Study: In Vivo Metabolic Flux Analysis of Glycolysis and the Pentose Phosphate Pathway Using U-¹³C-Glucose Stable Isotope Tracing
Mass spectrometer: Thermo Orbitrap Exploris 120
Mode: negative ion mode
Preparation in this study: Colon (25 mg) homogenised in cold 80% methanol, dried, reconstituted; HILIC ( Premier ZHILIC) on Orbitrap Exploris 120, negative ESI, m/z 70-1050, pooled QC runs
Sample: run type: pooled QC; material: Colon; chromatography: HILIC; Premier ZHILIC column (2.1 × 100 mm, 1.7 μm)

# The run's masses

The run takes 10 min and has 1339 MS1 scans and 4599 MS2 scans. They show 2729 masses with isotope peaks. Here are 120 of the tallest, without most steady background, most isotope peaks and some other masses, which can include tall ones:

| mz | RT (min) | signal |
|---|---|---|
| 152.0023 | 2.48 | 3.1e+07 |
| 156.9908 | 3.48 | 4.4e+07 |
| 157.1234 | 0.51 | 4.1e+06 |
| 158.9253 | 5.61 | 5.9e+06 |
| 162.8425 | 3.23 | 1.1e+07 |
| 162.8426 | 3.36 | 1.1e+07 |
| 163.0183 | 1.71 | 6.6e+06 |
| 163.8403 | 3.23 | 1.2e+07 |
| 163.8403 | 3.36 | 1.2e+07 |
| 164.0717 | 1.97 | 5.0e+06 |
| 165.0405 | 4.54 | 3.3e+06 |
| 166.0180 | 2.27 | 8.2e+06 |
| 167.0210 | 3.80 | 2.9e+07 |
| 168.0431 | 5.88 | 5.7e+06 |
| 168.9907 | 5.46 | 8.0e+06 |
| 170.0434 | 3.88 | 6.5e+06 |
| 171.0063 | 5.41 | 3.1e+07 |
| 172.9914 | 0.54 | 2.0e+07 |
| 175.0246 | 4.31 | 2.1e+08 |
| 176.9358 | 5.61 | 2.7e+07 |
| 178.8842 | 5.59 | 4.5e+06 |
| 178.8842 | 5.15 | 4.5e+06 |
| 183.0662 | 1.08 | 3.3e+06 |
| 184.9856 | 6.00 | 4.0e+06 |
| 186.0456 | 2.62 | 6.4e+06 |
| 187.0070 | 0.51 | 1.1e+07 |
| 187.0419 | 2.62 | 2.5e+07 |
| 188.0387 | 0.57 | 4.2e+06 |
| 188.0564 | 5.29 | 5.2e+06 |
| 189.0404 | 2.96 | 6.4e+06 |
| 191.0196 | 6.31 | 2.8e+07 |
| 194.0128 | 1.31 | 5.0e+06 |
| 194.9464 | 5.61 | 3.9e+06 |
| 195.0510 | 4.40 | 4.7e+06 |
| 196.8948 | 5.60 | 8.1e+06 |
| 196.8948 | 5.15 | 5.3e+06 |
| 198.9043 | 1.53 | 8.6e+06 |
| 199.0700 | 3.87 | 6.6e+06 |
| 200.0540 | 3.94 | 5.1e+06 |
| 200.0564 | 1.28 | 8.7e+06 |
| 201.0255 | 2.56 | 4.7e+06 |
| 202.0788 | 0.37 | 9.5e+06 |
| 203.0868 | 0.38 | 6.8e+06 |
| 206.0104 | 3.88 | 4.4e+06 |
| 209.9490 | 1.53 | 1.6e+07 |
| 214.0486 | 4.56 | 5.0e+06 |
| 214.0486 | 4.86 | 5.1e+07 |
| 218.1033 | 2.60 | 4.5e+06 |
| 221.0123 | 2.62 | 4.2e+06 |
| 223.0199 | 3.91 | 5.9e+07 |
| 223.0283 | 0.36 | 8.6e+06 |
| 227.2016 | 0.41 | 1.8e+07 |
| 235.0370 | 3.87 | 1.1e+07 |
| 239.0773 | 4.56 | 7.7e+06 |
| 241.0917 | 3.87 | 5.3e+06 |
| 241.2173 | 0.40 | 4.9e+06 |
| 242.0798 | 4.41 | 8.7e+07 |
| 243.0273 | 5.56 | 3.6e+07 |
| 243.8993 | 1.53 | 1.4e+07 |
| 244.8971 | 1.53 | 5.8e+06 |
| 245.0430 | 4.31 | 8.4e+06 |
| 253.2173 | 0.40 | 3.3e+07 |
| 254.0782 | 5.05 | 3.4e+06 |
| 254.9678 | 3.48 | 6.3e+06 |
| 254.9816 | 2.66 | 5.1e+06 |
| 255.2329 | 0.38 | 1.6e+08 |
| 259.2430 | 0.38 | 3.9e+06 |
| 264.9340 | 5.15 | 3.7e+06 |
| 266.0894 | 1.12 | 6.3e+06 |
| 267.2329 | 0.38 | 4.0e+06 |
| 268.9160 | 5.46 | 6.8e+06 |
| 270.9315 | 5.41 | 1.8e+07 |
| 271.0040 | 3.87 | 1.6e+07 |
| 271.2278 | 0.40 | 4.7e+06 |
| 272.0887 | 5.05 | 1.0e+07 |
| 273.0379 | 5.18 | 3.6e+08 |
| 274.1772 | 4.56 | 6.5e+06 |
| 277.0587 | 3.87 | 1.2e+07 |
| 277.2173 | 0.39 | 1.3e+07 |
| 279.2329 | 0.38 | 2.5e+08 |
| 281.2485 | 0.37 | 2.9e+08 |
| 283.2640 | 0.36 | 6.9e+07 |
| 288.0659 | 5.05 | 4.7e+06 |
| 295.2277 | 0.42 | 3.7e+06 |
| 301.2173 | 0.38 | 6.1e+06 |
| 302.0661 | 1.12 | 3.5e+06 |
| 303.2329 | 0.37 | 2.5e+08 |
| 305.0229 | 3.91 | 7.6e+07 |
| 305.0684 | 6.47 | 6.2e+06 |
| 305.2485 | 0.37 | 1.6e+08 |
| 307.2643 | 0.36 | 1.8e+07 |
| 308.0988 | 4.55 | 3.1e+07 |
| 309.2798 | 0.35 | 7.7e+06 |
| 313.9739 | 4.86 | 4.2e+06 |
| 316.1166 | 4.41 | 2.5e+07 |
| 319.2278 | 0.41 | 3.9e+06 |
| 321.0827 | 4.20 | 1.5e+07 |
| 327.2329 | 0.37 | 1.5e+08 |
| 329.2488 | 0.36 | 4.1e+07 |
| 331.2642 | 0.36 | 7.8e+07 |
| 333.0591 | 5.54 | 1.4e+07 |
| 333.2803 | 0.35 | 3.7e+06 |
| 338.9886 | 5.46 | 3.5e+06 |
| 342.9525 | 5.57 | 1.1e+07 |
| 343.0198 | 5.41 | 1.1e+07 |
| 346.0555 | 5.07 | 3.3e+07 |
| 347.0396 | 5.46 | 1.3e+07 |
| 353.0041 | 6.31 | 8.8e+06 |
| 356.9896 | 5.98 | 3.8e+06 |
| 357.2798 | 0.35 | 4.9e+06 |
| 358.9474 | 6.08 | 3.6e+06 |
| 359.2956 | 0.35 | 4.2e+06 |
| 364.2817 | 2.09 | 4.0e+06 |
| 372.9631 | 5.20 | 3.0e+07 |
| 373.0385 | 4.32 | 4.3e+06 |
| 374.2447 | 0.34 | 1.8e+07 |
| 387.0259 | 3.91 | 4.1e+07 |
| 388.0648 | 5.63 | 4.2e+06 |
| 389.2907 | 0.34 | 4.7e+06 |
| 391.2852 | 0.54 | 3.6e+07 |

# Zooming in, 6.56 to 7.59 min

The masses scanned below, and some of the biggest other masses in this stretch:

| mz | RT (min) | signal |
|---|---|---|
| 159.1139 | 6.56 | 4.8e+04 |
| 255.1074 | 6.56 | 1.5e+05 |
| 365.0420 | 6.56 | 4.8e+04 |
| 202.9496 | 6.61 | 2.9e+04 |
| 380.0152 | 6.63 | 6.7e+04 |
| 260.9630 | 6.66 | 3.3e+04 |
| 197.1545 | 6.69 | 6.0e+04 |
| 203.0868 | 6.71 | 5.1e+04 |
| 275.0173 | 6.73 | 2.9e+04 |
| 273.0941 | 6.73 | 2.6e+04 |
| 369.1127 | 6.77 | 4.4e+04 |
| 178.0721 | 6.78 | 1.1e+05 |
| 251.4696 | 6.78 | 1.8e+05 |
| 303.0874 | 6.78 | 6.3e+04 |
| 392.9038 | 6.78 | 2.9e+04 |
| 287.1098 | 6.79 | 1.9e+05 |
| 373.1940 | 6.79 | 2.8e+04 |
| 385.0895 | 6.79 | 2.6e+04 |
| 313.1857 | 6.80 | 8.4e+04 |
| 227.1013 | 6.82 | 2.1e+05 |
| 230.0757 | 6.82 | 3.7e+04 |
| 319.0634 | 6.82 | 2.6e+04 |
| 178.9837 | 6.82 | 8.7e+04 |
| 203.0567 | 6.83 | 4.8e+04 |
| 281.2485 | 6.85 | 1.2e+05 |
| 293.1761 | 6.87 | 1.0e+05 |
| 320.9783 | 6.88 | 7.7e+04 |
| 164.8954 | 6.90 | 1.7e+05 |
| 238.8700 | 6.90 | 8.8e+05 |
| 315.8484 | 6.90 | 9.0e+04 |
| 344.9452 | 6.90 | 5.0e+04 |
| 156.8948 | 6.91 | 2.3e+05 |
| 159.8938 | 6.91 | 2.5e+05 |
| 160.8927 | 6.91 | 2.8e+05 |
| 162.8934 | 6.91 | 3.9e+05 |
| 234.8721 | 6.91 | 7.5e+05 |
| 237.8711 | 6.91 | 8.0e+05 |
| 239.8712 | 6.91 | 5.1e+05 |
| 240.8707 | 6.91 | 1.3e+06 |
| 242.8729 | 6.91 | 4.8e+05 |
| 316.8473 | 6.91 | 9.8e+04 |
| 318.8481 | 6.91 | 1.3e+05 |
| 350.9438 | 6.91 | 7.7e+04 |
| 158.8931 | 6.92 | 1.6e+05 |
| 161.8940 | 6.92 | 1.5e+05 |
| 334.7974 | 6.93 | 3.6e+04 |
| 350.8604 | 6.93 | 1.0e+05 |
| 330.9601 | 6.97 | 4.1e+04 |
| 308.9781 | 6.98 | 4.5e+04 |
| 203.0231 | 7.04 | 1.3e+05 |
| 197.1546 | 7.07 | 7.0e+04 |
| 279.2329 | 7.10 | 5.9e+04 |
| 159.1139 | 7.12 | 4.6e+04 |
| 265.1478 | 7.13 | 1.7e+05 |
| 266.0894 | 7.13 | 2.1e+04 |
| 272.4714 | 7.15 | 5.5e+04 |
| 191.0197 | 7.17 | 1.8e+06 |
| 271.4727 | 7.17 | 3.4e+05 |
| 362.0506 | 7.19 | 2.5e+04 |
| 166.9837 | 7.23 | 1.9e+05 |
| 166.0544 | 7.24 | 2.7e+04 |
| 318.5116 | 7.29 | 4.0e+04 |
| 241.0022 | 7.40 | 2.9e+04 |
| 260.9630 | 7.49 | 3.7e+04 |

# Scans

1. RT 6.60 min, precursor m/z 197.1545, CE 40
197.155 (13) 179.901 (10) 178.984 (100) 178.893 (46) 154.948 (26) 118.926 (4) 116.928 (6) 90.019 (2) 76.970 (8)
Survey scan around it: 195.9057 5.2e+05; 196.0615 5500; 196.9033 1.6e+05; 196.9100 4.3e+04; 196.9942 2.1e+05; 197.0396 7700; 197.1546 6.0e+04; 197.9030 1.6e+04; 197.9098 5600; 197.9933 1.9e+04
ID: Tentative composition C12H21O2-. Much of the strong signal is not assigned to this ion. The spectrum may be mixed.

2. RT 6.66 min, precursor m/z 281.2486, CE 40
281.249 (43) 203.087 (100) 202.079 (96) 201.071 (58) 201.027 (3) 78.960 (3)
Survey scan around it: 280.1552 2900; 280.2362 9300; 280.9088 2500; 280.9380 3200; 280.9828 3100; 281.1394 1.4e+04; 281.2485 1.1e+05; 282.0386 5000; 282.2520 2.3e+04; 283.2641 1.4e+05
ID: Composition C18H33O2-; not identified further. Much of the strong signal is not assigned to this ion.

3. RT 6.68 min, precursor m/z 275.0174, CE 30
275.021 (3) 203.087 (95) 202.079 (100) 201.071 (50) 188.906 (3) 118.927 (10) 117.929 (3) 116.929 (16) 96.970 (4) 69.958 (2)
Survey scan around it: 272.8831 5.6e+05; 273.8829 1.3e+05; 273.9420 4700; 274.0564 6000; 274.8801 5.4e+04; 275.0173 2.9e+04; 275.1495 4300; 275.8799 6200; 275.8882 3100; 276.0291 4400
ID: Composition C6H12O10P-; not identified further. Much of the strong signal is not assigned to this ion. The spectrum may be mixed.

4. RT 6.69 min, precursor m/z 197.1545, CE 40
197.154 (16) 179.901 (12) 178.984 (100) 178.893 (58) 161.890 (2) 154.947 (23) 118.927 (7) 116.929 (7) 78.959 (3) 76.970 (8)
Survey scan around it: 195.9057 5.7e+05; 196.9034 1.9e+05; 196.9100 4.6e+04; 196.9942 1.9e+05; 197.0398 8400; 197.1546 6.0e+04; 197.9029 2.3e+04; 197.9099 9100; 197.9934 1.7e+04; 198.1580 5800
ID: Tentative composition C12H21O2-. Much of the strong signal is not assigned to this ion. The spectrum may be mixed.

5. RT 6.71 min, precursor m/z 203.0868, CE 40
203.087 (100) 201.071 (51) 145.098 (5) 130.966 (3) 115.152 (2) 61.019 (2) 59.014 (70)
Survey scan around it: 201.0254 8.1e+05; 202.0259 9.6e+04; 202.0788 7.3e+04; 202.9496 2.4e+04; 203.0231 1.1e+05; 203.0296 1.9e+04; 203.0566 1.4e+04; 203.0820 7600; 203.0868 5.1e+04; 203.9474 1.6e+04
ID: Low-mass fragments fit 145.098 C6H13N2O2-, 59.014 C2H3O2-. The spectrum may be mixed.

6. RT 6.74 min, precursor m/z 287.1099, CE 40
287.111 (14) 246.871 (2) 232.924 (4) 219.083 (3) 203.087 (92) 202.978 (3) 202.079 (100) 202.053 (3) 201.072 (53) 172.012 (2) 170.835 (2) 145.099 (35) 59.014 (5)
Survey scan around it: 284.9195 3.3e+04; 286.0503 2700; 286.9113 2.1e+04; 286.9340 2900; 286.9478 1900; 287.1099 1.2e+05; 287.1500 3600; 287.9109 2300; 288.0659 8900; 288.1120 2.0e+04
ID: Low-mass fragments fit 59.014 C2H3O2-.

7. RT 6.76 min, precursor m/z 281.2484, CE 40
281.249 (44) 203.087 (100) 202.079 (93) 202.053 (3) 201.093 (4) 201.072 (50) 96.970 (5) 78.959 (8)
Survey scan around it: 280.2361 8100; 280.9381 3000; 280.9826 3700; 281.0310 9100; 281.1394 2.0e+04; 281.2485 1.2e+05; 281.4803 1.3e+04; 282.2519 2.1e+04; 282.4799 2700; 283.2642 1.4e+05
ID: Composition C18H33O2-; not identified further. Much of the strong signal is not assigned to this ion.

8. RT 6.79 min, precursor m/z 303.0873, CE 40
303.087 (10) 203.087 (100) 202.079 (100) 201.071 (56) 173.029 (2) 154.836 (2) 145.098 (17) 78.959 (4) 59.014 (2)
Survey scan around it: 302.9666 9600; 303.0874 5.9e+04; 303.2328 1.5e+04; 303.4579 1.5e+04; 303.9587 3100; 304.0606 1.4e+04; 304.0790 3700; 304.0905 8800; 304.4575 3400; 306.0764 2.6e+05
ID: Tentative composition C16H15O6-. Much of the strong signal is not assigned to this ion.

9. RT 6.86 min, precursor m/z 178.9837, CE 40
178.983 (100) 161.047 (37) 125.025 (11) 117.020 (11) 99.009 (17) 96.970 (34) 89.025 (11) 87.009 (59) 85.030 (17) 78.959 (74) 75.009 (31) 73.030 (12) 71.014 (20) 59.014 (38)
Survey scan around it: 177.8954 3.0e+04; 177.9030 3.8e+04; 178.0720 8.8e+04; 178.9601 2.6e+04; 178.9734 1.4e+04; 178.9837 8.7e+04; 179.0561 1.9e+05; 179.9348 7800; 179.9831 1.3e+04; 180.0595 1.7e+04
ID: Low-mass fragments fit 75.009 C2H3O3-. The spectrum may be mixed.

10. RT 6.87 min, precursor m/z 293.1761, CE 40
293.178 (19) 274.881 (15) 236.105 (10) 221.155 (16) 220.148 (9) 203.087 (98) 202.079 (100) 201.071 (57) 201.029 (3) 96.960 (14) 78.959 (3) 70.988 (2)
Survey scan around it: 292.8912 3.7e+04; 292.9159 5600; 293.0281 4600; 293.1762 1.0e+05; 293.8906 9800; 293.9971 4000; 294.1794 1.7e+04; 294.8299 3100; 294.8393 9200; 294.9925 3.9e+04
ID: Tentative composition C17H25O4-. Much of the strong signal is not assigned to this ion.

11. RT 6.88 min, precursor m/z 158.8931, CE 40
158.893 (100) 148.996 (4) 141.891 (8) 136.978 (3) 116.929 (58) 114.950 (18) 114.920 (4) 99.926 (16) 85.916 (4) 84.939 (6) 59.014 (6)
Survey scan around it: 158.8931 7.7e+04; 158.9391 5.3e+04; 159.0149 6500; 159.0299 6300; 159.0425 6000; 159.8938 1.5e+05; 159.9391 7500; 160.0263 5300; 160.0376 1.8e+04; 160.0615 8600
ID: Reads as inorganic or metal-containing ion. The spectrum may be mixed.

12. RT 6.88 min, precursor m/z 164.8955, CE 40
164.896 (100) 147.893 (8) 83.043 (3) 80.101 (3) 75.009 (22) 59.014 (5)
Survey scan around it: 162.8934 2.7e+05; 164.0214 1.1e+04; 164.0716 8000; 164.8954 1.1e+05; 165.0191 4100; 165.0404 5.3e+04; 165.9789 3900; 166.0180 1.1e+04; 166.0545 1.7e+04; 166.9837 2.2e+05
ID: Unknown.

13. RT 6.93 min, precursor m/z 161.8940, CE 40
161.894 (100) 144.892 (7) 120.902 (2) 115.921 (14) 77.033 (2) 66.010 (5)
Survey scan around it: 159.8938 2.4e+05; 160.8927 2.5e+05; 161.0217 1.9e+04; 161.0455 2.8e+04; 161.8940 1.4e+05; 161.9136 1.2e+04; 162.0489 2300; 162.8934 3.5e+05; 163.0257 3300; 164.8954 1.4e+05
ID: Reads as inorganic or metal-containing ion.

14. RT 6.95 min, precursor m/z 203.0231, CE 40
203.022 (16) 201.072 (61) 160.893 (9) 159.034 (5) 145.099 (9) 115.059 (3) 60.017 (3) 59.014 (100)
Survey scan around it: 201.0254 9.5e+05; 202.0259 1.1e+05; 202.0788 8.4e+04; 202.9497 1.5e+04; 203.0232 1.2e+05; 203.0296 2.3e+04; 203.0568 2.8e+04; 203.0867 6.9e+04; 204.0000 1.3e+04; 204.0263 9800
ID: Low-mass fragments fit 59.014 C2H3O2-. The spectrum may be mixed.

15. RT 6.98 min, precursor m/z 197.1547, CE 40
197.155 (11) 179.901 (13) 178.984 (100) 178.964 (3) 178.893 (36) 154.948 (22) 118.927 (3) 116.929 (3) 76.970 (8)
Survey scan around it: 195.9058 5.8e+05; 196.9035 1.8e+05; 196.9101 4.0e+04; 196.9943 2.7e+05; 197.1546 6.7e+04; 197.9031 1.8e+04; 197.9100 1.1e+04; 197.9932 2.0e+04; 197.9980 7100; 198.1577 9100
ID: Tentative composition C12H21O2-. Much of the strong signal is not assigned to this ion. The spectrum may be mixed.

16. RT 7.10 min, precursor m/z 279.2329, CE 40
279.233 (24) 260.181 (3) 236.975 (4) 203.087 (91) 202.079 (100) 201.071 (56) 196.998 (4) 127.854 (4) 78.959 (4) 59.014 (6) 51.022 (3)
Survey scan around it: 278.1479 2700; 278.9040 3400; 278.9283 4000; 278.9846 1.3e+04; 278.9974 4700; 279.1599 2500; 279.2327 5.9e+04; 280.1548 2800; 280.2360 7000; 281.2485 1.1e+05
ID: Tentative composition C18H31O2-. Much of the strong signal is not assigned to this ion.

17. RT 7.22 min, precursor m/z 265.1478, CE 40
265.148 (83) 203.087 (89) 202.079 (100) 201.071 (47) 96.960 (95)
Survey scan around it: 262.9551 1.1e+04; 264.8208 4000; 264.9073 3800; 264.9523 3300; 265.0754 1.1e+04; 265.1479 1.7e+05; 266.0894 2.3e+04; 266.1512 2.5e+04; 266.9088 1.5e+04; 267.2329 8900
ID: Composition C12H25O4S-; not identified further. Much of the strong signal is not assigned to this ion.

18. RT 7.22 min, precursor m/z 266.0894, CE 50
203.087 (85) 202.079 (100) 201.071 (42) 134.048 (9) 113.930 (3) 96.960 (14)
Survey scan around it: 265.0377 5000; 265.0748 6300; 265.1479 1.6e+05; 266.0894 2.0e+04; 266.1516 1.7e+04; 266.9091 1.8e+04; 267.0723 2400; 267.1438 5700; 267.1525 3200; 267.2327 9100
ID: Tentative composition C10H12N5O4-. Much of the strong signal is not assigned to this ion.

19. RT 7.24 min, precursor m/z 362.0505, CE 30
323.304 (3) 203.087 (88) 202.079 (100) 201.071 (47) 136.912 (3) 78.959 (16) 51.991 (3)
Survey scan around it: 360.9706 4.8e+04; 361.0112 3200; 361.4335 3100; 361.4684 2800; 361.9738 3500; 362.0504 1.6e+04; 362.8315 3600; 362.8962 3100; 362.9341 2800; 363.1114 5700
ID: Tentative formulas, best first: C17H11ClF2N3O2- 0.78. The first would be C17H12ClF2N3O2 as [M-H]-.

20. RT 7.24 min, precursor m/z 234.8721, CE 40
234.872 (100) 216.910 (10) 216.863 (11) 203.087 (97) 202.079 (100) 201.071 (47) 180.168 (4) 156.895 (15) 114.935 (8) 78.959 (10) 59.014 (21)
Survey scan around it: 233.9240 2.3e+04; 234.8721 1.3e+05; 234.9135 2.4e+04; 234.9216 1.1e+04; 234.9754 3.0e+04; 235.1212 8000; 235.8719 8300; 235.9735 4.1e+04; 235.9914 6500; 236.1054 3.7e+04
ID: Mass differences fit H2O to 216.863.

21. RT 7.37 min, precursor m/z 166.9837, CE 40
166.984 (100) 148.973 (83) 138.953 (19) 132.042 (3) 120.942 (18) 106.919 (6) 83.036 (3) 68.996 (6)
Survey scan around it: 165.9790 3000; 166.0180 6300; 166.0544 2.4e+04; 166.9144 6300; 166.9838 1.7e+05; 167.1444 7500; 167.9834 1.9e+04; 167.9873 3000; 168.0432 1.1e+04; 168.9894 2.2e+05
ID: Mass differences fit H2O to 148.973, C2H4 to 138.953, C2H6O to 120.942. Tentative formulas, best first: C4H7O3S2- 0.44.

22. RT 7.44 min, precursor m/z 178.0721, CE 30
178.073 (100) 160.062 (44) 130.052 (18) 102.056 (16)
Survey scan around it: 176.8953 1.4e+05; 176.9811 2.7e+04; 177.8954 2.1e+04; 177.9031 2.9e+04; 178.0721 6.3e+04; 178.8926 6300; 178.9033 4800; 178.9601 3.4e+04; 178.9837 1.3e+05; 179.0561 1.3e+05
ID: Ion C6H12NO5-, likely [M-H]- of C6H13NO5; structure open.
Candidates, with the chance of each:
  2-amino-5,5,6-trihydroxyhexanoic acid, NC(CCC(O)(O)CO)C(=O)O as [M-H]-: 26%
  Tricine, O=C(O)CNC(CO)(CO)CO as [M-H]-: 9%
  N-Lactoyl ethanolamine, CC(O)C(=O)NCCO as [M+HCOO]-: 8%
  not listed: 57%
Peak assignments:
  102.056 C4H8NO2- (loss of C2H4O3)
  130.052 C5H8NO3- (loss of CH4O2)
  160.062 C6H10NO4- (loss of H2O)
  178.073 precursor

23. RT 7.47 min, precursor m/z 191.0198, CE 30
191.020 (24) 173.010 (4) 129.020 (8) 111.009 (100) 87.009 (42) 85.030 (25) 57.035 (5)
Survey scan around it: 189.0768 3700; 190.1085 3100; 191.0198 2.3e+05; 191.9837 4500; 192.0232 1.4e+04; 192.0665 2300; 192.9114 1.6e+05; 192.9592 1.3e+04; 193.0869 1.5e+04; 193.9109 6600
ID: [M-H]- of Citric acid (C6H8O7); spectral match. O=C(O)CC(O)(CC(=O)O)C(=O)O. Belongs to Organic acids and derivatives / Carboxylic acids and derivatives.
Peak assignments:
  57.035 C3H5O- (loss of C3H2O6)
  85.030 C4H5O2- (loss of C2H2O5)
  87.009 C3H3O3- (loss of C3H4O4)
  111.009 C5H3O3- (loss of CH4O4)
  129.020 C5H5O4- (loss of CH2O3)
  191.020 precursor

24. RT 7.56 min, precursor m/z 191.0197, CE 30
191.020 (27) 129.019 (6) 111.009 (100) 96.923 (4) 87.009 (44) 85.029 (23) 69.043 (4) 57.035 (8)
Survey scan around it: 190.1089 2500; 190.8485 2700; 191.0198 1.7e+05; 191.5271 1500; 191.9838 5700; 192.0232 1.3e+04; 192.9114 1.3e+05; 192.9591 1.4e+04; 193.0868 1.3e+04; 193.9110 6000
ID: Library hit: Citric acid; C6H8O7; [M-H]-; O=C(O)CC(O)(CC(=O)O)C(=O)O. Class: Organic acids and derivatives / Carboxylic acids and derivatives.
Peak assignments:
  57.035 C3H5O- (loss of C3H2O6)
  85.029 C4H5O2- (loss of C2H2O5)
  87.009 C3H3O3- (loss of C3H4O4)
  111.009 C5H3O3- (loss of CH4O4)
  129.019 C5H5O4- (loss of CH2O3)
  191.020 precursor

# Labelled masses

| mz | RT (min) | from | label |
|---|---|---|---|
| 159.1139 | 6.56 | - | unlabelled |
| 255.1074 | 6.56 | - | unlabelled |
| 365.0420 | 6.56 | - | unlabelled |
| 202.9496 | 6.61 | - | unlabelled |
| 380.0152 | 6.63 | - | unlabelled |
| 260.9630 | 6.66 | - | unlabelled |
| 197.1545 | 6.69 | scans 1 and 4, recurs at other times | tentatively C12H21O2- (the spectrum may be mixed) (perhaps background, or a peak's tail) |
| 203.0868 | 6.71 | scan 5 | unlabelled |
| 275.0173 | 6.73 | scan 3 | probably C6H12O10P- (the spectrum may be mixed) |
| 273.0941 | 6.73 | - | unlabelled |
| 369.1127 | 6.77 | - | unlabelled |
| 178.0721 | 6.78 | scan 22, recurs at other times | probably C6H13NO5 [M-H]- (perhaps background, or a peak's tail) |
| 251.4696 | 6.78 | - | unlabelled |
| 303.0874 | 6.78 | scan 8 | tentatively C16H15O6- (the spectrum may be mixed) |
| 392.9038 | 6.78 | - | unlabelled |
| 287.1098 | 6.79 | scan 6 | unlabelled |
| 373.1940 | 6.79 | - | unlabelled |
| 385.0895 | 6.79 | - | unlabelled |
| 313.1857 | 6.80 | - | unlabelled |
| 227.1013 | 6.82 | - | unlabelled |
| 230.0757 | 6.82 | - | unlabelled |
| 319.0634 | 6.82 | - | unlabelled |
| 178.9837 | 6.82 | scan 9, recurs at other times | unlabelled (perhaps background, or a peak's tail) |
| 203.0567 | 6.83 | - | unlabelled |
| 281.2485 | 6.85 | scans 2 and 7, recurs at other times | probably C18H33O2- (the spectrum may be mixed) (perhaps background, or a peak's tail) |
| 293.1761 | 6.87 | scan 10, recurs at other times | tentatively C17H25O4- (the spectrum may be mixed) (perhaps background, or a peak's tail) |
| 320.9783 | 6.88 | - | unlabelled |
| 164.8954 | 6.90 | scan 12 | unlabelled |
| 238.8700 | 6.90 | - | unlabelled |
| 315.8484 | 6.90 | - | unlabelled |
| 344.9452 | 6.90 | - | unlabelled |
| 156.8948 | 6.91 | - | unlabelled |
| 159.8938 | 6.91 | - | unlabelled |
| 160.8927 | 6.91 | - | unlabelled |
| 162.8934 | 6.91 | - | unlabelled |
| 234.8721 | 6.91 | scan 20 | unlabelled |
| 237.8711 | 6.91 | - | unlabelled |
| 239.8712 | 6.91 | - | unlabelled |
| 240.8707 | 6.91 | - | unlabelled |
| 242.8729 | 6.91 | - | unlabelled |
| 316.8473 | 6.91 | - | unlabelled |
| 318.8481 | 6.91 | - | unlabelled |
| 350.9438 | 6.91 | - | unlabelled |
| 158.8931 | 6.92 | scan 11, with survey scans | probably an isotope peak of 156.8948 |
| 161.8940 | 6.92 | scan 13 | probably an inorganic or metal-containing ion |
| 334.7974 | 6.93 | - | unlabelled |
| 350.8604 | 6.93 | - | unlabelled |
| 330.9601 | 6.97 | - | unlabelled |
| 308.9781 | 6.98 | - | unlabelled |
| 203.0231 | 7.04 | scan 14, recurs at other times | unlabelled (perhaps background, or a peak's tail) |
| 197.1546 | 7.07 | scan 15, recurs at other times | tentatively C12H21O2- (the spectrum may be mixed) (perhaps background, or a peak's tail) |
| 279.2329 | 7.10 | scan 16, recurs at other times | tentatively C18H31O2- (the spectrum may be mixed) (perhaps background, or a peak's tail) |
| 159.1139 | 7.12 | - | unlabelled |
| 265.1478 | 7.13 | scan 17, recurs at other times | probably C12H25O4S- (the spectrum may be mixed) (perhaps background, or a peak's tail) |
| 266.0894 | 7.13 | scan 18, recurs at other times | tentatively C10H12N5O4- (the spectrum may be mixed) (perhaps background, or a peak's tail) |
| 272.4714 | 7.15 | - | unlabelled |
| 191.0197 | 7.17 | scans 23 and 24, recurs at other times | putatively Citric acid, C6H8O7 [M-H]- (perhaps background, or a peak's tail) |
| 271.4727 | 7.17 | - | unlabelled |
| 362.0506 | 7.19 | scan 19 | unlabelled |
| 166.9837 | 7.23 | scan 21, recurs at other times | unlabelled (perhaps background, or a peak's tail) |
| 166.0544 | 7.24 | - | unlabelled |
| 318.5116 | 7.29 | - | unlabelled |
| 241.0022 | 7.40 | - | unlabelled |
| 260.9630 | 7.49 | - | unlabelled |